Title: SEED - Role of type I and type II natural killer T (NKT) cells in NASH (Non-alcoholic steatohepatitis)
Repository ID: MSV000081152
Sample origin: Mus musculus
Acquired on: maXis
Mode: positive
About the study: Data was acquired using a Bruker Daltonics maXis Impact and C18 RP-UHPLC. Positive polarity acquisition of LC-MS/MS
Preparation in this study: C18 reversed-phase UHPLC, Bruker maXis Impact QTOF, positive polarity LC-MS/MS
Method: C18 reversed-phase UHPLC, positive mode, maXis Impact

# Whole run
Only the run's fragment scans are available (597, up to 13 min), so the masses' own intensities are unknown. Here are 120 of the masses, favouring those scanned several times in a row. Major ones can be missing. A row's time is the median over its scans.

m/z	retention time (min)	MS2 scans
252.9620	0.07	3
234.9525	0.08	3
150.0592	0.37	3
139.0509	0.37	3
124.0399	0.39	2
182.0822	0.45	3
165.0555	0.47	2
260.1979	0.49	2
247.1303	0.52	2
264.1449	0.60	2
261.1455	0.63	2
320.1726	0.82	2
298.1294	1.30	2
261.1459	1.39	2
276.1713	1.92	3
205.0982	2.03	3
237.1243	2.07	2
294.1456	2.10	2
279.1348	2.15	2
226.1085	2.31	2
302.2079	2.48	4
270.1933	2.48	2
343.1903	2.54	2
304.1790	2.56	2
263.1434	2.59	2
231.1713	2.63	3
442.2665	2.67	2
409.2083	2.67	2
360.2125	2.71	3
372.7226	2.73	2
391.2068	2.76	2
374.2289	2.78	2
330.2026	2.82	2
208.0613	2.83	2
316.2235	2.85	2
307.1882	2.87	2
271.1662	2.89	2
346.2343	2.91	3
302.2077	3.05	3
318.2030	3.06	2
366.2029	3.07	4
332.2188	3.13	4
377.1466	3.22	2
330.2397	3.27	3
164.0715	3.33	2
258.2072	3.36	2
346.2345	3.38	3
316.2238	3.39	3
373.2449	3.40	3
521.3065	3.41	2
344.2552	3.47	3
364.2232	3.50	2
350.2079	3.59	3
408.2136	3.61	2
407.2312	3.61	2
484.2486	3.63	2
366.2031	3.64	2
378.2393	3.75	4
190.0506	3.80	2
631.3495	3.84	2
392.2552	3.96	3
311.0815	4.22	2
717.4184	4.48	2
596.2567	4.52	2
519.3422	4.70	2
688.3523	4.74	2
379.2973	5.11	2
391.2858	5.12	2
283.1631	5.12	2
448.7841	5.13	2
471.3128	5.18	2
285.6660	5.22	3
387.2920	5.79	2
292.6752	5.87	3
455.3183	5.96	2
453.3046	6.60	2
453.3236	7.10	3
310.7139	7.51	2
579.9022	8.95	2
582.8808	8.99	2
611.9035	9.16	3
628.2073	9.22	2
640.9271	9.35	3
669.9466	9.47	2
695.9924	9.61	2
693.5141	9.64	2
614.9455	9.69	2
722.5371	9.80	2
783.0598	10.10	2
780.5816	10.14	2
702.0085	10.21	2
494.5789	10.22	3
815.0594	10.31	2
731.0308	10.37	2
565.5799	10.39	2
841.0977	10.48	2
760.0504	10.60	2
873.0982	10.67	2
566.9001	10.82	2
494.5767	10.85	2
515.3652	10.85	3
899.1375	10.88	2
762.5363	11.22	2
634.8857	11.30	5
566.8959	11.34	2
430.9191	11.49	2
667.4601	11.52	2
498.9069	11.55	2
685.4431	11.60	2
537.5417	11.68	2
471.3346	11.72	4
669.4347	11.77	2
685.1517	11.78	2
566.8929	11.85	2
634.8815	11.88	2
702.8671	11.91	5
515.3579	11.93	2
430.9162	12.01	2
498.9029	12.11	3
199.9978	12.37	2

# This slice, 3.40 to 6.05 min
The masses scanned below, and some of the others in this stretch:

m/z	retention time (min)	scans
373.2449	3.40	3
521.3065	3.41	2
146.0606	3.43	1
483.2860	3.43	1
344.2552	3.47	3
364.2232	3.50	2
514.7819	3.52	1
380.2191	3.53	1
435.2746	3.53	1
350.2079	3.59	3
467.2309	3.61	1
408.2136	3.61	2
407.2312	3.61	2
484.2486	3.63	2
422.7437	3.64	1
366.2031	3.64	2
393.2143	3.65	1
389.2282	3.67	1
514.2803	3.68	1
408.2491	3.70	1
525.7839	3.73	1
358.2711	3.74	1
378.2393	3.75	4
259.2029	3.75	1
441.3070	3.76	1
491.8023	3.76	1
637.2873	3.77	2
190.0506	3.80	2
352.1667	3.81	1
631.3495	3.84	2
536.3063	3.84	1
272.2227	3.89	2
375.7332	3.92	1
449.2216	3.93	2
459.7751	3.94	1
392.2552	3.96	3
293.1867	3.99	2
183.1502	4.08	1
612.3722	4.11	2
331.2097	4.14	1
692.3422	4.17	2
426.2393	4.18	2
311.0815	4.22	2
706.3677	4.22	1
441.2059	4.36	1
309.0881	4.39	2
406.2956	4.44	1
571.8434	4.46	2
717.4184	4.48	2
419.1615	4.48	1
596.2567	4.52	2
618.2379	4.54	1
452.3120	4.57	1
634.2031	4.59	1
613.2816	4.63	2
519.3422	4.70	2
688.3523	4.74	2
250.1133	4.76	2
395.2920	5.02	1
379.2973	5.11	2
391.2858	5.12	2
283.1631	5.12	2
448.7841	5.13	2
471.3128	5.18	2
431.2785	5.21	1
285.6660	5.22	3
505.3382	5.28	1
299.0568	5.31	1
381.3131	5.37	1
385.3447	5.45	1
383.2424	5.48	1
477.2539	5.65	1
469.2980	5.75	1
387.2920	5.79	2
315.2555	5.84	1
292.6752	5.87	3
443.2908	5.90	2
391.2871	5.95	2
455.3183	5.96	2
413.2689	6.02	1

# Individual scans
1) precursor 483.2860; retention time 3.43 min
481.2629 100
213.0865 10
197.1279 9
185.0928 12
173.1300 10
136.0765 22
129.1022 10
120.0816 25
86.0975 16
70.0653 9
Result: Small ions: 120.0816 C8H10N+, 86.0975 C5H12N+, 70.0653 C4H8N+. Commonly read as 120.0816 (phenylalanine immonium), 86.0975 (leucine or isoleucine immonium), though other structures fit. No confident formula. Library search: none.

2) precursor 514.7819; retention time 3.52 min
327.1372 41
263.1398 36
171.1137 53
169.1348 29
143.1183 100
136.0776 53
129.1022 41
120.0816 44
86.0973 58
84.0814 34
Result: Small ions: 136.0776 C8H10NO+, 120.0816 C8H10N+, 86.0973 C5H12N+, 84.0814 C5H10N+. Commonly read as 136.0776 (tyrosine immonium), 120.0816 (phenylalanine immonium), 86.0973 (leucine or isoleucine immonium), though other structures fit. No confident formula. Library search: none.

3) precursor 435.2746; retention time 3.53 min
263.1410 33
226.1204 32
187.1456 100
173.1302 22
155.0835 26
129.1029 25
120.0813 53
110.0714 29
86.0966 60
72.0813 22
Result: Small ions: 120.0813 C8H10N+, 86.0966 C5H12N+, 72.0813 C4H10N+. Commonly read as 120.0813 (phenylalanine immonium), 86.0966 (leucine or isoleucine immonium), though other structures fit. No confident formula. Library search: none.

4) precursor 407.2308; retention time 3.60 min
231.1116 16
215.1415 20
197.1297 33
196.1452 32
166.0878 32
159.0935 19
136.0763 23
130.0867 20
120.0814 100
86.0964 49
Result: Tentatively Gln-Leu-Phe, CC(C)CC(NC(=O)C(N)CCC(N)=O)C(=O)NC(Cc1ccccc1)C(=O)O or a related isomer (C20H30N4O5, [M+H]+). Likely class: Polypeptides.

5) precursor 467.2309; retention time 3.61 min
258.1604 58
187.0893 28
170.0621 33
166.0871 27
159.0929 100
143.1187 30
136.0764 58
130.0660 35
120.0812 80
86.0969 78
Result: Small ions: 130.0660 C9H8N+, 120.0812 C8H10N+, 86.0969 C5H12N+. Commonly read as 130.0660 (indole methylene), 120.0812 (phenylalanine immonium), 86.0969 (leucine or isoleucine immonium), though other structures fit. Formula candidates: C25H31N4O5+, score 0.10. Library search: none.

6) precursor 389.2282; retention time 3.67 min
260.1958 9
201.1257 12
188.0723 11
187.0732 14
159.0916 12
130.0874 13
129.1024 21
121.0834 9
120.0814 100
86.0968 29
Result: Small ions: 120.0814 C8H10N+, 86.0968 C5H12N+. Commonly read as 120.0814 (phenylalanine immonium), 86.0968 (leucine or isoleucine immonium), though other structures fit. No confident formula. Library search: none.

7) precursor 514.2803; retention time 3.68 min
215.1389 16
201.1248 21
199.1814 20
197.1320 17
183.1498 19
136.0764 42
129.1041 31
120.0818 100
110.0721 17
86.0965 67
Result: Small ions: 129.1041 C6H13N2O+, 120.0818 C8H10N+, 86.0965 C5H12N+. Commonly read as 120.0818 (phenylalanine immonium), 86.0965 (leucine or isoleucine immonium), though other structures fit. No confident formula. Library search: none.

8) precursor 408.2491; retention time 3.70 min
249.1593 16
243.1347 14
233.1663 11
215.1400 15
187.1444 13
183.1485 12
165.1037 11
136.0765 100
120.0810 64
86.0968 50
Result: Tentatively Neurotensin 11-13, CCC(C)C(NC(=O)C(N)Cc1ccc(O)cc1)C(=O)NC(CC(C)C)C(=O)O or a related isomer (C21H33N3O5, [M+H]+).

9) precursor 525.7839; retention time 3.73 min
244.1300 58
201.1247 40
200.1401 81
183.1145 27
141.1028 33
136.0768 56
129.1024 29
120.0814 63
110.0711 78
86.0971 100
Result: Small ions: 120.0814 C8H10N+, 86.0971 C5H12N+. Commonly read as 120.0814 (phenylalanine immonium), 86.0971 (leucine or isoleucine immonium), though other structures fit. No confident formula. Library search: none.

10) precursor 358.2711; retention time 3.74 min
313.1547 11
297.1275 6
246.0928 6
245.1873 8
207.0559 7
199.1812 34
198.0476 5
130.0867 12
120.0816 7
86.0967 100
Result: Tentatively Leu-Leu-Ile, CCC(C)C(NC(=O)C(CC(C)C)NC(=O)C(N)CC(C)C)C(=O)O or a related isomer (C18H35N3O4, [M+H]+).

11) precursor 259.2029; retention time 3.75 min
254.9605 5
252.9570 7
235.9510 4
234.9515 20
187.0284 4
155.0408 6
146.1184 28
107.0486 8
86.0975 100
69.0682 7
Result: Ion C13H27N2O3+, likely [M+H]+ of C13H26N2O3; structure open. Likely class: Carboxylic acids and derivatives. A better scan would help confirm this.
Structure candidates for C13H26N2O3 [M+H]+, most likely first: Leu-leu-ome, COC(=O)C(CC(C)C)NC(=O)C(N)CC(C)C, p=0.18; none of these, p=0.82

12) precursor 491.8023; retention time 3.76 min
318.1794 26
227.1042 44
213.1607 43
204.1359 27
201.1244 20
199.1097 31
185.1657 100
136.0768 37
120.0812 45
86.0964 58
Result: Small ions: 120.0812 C8H10N+, 86.0964 C5H12N+. Commonly read as 120.0812 (phenylalanine immonium), 86.0964 (leucine or isoleucine immonium), though other structures fit. No confident formula. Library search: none.

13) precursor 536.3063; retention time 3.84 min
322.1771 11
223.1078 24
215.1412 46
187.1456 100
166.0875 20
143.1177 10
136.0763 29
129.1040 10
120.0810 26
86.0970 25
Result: Tentative composition C26H42N5O7+. A better scan would help confirm this.

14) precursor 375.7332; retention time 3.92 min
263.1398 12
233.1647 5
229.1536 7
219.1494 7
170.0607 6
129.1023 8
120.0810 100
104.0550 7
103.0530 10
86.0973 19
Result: Small ions: 120.0810 C8H10N+, 86.0973 C5H12N+. Commonly read as 120.0810 (phenylalanine immonium), 86.0973 (leucine or isoleucine immonium), though other structures fit. No confident formula. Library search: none.

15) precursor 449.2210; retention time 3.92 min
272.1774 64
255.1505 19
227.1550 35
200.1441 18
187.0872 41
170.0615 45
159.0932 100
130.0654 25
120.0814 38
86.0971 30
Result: Ion C22H33N4O4S+, likely [M+H]+ of C22H32N4O4S; structure open.
Structure candidates for C22H32N4O4S [M+H]+, most likely first: CSCCC(NC(=O)C(CC(C)C)NC(=O)C(N)Cc1c[nH]c2ccccc12)C(=O)O, p=0.15; CCC(C)C(NC(=O)C(N)Cc1c[nH]c2ccccc12)C(=O)NC(CCSC)C(=O)O, p=0.14; none of these, p=0.71

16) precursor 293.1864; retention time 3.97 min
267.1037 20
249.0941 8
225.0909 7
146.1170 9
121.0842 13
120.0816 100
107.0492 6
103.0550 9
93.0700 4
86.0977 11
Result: Ion C16H25N2O3+, likely [M+H]+ of C16H24N2O3; structure open. Likely class: Carboxylic acids and derivatives.
Structure candidates for C16H24N2O3 [M+H]+, most likely first: COC(=O)C(CC(C)C)NC(=O)C(N)Cc1ccccc1, p=0.11; COC(=O)C(Cc1ccccc1)NC(=O)C(N)CC(C)C, p=0.05; none of these, p=0.84

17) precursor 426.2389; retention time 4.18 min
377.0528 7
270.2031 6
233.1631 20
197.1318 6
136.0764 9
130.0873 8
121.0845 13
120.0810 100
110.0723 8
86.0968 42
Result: Ion C24H32N3O4+, likely [M+H]+ of C24H31N3O4; structure open. Likely class: Polypeptides.
Structure candidates for C24H31N3O4 [M+H]+, most likely first: Phe-Leu-Phe, CC(C)CC(NC(=O)C(N)Cc1ccccc1)C(=O)NC(Cc1ccccc1)C(=O)O, p=0.25; Leu-Phe-Phe, CC(C)CC(N)C(=O)NC(Cc1ccccc1)C(=O)NC(Cc1ccccc1)C(=O)O, p=0.17; Phe-Ile-Phe, CCC(C)C(NC(=O)C(N)Cc1ccccc1)C(=O)NC(Cc1ccccc1)C(=O)O, p=0.06; Phe-Phe-Leu, CC(C)CC(NC(=O)C(Cc1ccccc1)NC(=O)C(N)Cc1ccccc1)C(=O)O, p=0.05; none of these, p=0.47

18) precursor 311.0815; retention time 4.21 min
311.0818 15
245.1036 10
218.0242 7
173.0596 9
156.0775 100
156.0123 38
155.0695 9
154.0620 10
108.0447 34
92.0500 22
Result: [M+H]+ of C12H14N4O4S, probably Sulfadimethoxine, COc1cc(NS(=O)(=O)c2ccc(N)cc2)nc(OC)n1. Likely class: Benzene and substituted derivatives.
Structure candidates for C12H14N4O4S [M+H]+, most likely first: Sulfadimethoxine, COc1cc(NS(=O)(=O)c2ccc(N)cc2)nc(OC)n1, p=0.79; sulphamoprine, COc1cc(OC)nc(NS(=O)(=O)c2ccc(N)cc2)n1, p=0.09; Sulfadoxine, COc1ncnc(NS(=O)(=O)c2ccc(N)cc2)c1OC, p=0.05; none of these, p=0.07

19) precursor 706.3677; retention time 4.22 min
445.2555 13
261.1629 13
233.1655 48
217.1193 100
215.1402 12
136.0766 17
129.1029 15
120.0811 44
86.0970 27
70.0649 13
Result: Formula only (level 4): C43H48FN3O5, [M+H]+.

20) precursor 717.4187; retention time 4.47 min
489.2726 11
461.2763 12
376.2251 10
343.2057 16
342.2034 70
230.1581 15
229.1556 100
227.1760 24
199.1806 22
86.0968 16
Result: Ion C36H57N6O9+, likely [M+H]+ of C36H56N6O9; structure open. Likely class: Polypeptides.

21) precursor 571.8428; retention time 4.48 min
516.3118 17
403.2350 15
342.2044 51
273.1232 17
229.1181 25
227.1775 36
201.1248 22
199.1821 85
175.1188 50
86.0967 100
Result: Small ions: 86.0967 C5H12N+. Commonly read as 86.0967 (leucine or isoleucine immonium), though other structures fit. No confident formula. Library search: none.

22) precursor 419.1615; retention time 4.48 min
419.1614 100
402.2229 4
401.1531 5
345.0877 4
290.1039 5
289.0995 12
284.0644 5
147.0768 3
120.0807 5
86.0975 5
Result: Precursor loses H2O to 401.1531. Small ions: 147.0768 C5H11N2O3+, 86.0975 C5H12N+. Commonly read as 86.0975 (leucine or isoleucine immonium), though other structures fit. Formula candidates: C24H23N2O5+, score 0.83; C16H27N4O7S+, score 0.12. If right, neutral C24H22N2O5, [M+H]+. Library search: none.

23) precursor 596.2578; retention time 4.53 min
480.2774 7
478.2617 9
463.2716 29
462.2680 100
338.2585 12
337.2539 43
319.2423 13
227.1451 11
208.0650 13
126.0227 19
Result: Tentatively 3-Sulfocholyltaurine, CC(CCC(=O)NCCS(=O)(=O)O)C1CCC2C3C(O)CC4CC(OS(=O)(=O)O)CCC4(C)C3CC(O)C12C or a related isomer (C26H45NO10S2, [M+H]+). Likely class: Steroids and steroid derivatives.
Structure candidates for C26H45NO10S2 [M+H]+, most likely first: 3-Sulfocholyltaurine, CC(CCC(=O)NCCS(=O)(=O)O)C1CCC2C3C(O)CC4CC(OS(=O)(=O)O)CCC4(C)C3CC(O)C12C, p=0.40; CC(CCC(=O)NCCS(=O)(=O)O)C1CCC2C3C(OS(=O)(=O)O)CC4CC(O)CCC4(C)C3CC(O)C12C, p=0.13; CC(CCC(=O)NCCS(=O)(=O)O)C1CCC2C3C(OS(=O)(=O)O)C(O)C4CC(O)CCC4(C)C3CCC12C, p=0.06; none of these, p=0.41

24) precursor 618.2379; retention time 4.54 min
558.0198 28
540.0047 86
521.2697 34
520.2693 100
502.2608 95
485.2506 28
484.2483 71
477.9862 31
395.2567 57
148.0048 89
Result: Comes out with scan 23, and the two masses fit one molecule, C26H45NO10S2, as [M+H]+ there and [M+Na]+ here. So this ion is probably C26H45NNaO10S2+.
Structure candidates for C26H45NO10S2 [M+Na]+, most likely first: 3-Sulfocholyltaurine, CC(CCC(=O)NCCS(=O)(=O)O)C1CCC2C3C(O)CC4CC(OS(=O)(=O)O)CCC4(C)C3CC(O)C12C, p=0.07; CC(CCC(=O)NCCS(=O)(=O)O)C1CCC2C3C(OS(=O)(=O)O)CC4CC(O)CCC4(C)C3CC(O)C12C, p=0.03; none of these, p=0.90

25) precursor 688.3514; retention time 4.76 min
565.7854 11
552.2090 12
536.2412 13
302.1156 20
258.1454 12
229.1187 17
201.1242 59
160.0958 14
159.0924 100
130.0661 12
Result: Small ions: 159.0924 C10H11N2+, 130.0661 C9H8N+. Commonly read as 159.0924 (tryptophan immonium), though other structures fit. No confident formula. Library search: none.

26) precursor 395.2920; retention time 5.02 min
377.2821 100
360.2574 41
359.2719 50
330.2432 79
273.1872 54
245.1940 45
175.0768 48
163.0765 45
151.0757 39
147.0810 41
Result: Tentative composition C22H39N2O4+.

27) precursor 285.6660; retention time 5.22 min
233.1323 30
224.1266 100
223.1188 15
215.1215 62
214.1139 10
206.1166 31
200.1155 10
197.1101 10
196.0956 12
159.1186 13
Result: No confident formula. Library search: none.

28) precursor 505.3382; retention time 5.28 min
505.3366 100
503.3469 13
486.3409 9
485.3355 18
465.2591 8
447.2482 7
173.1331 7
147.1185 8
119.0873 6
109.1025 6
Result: Small ions: 173.1331 C13H17+, 147.1185 C11H15+, 119.0873 C9H11+, 109.1025 C8H13+. No confident formula. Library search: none.

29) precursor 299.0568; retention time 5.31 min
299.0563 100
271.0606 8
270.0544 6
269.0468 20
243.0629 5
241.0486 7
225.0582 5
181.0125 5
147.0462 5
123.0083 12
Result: Precursor loses CO to 271.0606, CH2O to 269.0468. Composition C16H11O6+; not identified further. A better scan would help confirm this.

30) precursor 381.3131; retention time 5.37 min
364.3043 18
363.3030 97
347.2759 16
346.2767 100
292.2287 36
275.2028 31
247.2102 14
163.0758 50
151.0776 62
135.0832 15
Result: Precursor loses H2O to 363.3030, H2O + NH3 to 346.2767. Tentative composition C22H41N2O3+.

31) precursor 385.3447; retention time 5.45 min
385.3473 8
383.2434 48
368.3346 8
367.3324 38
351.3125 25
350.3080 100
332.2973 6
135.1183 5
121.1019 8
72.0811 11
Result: Precursor loses H2O to 367.3324, H2O + NH3 to 350.3080. Tentative composition C22H45N2O3+.

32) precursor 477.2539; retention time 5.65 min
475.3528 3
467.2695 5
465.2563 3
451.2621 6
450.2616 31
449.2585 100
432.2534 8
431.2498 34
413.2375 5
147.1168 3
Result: Precursor loses CO to 449.2585, CH2O2 to 431.2498. No confident formula. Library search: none.

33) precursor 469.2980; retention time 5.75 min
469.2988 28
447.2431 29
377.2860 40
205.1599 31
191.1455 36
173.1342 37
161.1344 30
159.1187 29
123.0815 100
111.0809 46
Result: Composition C29H41O5+; not identified further.

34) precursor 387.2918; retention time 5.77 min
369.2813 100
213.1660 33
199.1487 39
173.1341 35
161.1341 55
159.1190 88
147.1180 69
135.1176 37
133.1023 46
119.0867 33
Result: Precursor loses H2O to 369.2813. Likely COC(=O)CCC(C)C1CCC2C3C(O)C(O)C4CC(O)CCC4(C)C3CCC12C or a close isomer (C25H42O5, [M+H-2H2O]+). Likely class: Steroids and steroid derivatives.
Structure candidates, most likely first: COC(=O)CCC(C)C1CCC2C3C(O)C(O)C4CC(O)CCC4(C)C3CCC12C as [M+H-2H2O]+, p=0.23; COC(=O)CCC(C)C1CCC2C3C(O)CC4(O)CC(O)CCC4(C)C3CCC12C as [M+H-2H2O]+, p=0.08; COC(=O)CCC(C)C1CCC2C3CC(=O)C4CC(O)CCC4(C)C3CCC12C as [M+H-H2O]+, p=0.04; none of these, p=0.65

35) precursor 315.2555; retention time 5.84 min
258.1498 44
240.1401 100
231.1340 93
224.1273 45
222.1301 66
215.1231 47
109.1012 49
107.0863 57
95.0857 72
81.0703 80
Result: Tentative composition C18H35O4+. Some main peaks are unassigned, so the spectrum may be mixed.

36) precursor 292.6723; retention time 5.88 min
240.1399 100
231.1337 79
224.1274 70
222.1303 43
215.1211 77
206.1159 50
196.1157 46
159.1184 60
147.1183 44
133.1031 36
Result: No confident formula. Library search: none.

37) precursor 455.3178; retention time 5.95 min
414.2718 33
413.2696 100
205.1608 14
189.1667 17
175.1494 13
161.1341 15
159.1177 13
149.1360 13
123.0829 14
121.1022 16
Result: Precursor loses C3H6 to 413.2696. Composition C29H43O4+; not identified further. A better scan would help confirm this.

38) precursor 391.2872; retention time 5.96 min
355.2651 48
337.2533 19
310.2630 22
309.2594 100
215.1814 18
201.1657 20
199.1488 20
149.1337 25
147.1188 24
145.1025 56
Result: [M+H]+, C24H38O4, CC(CCC(=O)O)C1CCC2C3CCC4CC(O)CCC4(C)C3CC(=O)C12C, 12-Ketolithocholic acid [level 2] Stereochemistry is not determined. Compound class: Lipids and lipid-like molecules > Steroids and steroid derivatives.

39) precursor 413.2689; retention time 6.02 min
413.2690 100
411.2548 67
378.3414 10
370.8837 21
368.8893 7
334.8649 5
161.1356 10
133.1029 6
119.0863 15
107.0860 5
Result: Comes out with scan 38, and the two masses fit one molecule, C24H38O4, as [M+H]+ there and [M+Na]+ here. The ion is then C24H38NaO4+.

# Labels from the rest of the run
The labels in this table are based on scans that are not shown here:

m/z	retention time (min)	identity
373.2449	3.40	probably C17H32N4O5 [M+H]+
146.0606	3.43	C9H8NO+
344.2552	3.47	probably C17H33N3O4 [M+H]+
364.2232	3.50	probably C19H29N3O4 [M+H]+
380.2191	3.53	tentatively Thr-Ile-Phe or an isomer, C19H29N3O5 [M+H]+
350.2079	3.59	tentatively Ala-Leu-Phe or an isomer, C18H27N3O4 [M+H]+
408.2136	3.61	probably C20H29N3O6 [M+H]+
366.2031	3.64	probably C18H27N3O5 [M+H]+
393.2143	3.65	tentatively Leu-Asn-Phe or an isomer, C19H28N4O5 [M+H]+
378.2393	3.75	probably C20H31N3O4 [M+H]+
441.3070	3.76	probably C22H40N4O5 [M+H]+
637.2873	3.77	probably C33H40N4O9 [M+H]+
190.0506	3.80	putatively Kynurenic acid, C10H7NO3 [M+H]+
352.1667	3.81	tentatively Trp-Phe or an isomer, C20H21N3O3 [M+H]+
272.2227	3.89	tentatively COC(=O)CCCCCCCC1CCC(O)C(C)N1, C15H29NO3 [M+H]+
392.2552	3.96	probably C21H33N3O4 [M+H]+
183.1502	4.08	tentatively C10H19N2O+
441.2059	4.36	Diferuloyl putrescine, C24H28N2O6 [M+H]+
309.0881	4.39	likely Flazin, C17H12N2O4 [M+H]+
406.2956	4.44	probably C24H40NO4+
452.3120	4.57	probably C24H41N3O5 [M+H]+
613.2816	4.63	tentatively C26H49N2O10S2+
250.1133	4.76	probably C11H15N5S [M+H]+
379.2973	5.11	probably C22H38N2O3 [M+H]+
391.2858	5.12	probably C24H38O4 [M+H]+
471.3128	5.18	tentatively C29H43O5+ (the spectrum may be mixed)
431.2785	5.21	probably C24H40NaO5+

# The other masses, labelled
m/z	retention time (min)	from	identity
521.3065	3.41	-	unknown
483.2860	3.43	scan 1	unknown
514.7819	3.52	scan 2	unknown
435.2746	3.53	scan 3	unknown
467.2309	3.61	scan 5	unknown
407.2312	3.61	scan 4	tentatively Gln-Leu-Phe or an isomer, C20H30N4O5 [M+H]+
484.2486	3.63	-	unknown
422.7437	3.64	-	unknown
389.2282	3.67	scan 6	unknown
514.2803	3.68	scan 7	unknown
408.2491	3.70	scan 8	tentatively Neurotensin 11-13 or an isomer, C21H33N3O5 [M+H]+
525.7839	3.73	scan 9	unknown
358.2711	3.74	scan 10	tentatively Leu-Leu-Ile or an isomer, C18H35N3O4 [M+H]+
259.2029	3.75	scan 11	probably C13H26N2O3 [M+H]+
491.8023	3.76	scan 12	unknown
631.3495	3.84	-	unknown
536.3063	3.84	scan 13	tentatively C26H42N5O7+
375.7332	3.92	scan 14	unknown
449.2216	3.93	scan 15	probably C22H32N4O4S [M+H]+
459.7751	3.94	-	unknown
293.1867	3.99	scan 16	probably C16H24N2O3 [M+H]+
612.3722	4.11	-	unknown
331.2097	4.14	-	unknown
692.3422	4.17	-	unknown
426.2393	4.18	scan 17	probably C24H31N3O4 [M+H]+
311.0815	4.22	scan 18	likely Sulfadimethoxine, C12H14N4O4S [M+H]+, often an added standard
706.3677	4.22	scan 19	probably C43H48FN3O5 [M+H]+
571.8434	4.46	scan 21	unknown
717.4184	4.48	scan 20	probably C36H56N6O9 [M+H]+
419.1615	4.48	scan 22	unknown
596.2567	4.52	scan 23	tentatively 3-Sulfocholyltaurine or an isomer, C26H45NO10S2 [M+H]+
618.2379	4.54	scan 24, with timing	probably [M+Na]+ of the molecule that gives 596.2567 (tentatively 3-Sulfocholyltaurine or an isomer)
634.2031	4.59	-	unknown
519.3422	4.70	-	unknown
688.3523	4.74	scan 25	unknown
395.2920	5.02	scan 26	tentatively C22H39N2O4+
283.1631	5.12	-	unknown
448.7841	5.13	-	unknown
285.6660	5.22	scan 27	unknown
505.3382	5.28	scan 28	unknown
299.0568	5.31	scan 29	probably C16H11O6+
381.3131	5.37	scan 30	tentatively C22H41N2O3+
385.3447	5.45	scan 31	tentatively C22H45N2O3+
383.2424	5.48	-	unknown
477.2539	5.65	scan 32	unknown
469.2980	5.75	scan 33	C29H41O5+
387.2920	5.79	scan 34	likely COC(=O)CCC(C)C1CCC2C3C(O)C(O)C4CC(O)CCC4(C)C3CCC12C or an isomer, C25H42O5 [M+H-2H2O]+
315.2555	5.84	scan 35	tentatively C18H35O4+ (the spectrum may be mixed)
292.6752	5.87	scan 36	unknown
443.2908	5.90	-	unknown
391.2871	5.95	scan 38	putatively 12-Ketolithocholic acid, C24H38O4 [M+H]+
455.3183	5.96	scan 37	probably C29H43O4+
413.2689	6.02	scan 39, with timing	probably [M+Na]+ of the molecule that gives 391.2871 (putatively 12-Ketolithocholic acid)

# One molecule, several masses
- At 4.52 min, 2 masses probably come from one molecule, tentatively 3-Sulfocholyltaurine or an isomer (C26H45NO10S2): 596.2567 [M+H]+ and 618.2379 [M+Na]+.
- At 5.95 min, 2 masses probably come from one molecule, putatively 12-Ketolithocholic acid (C24H38O4): 391.2871 [M+H]+ and 413.2689 [M+Na]+.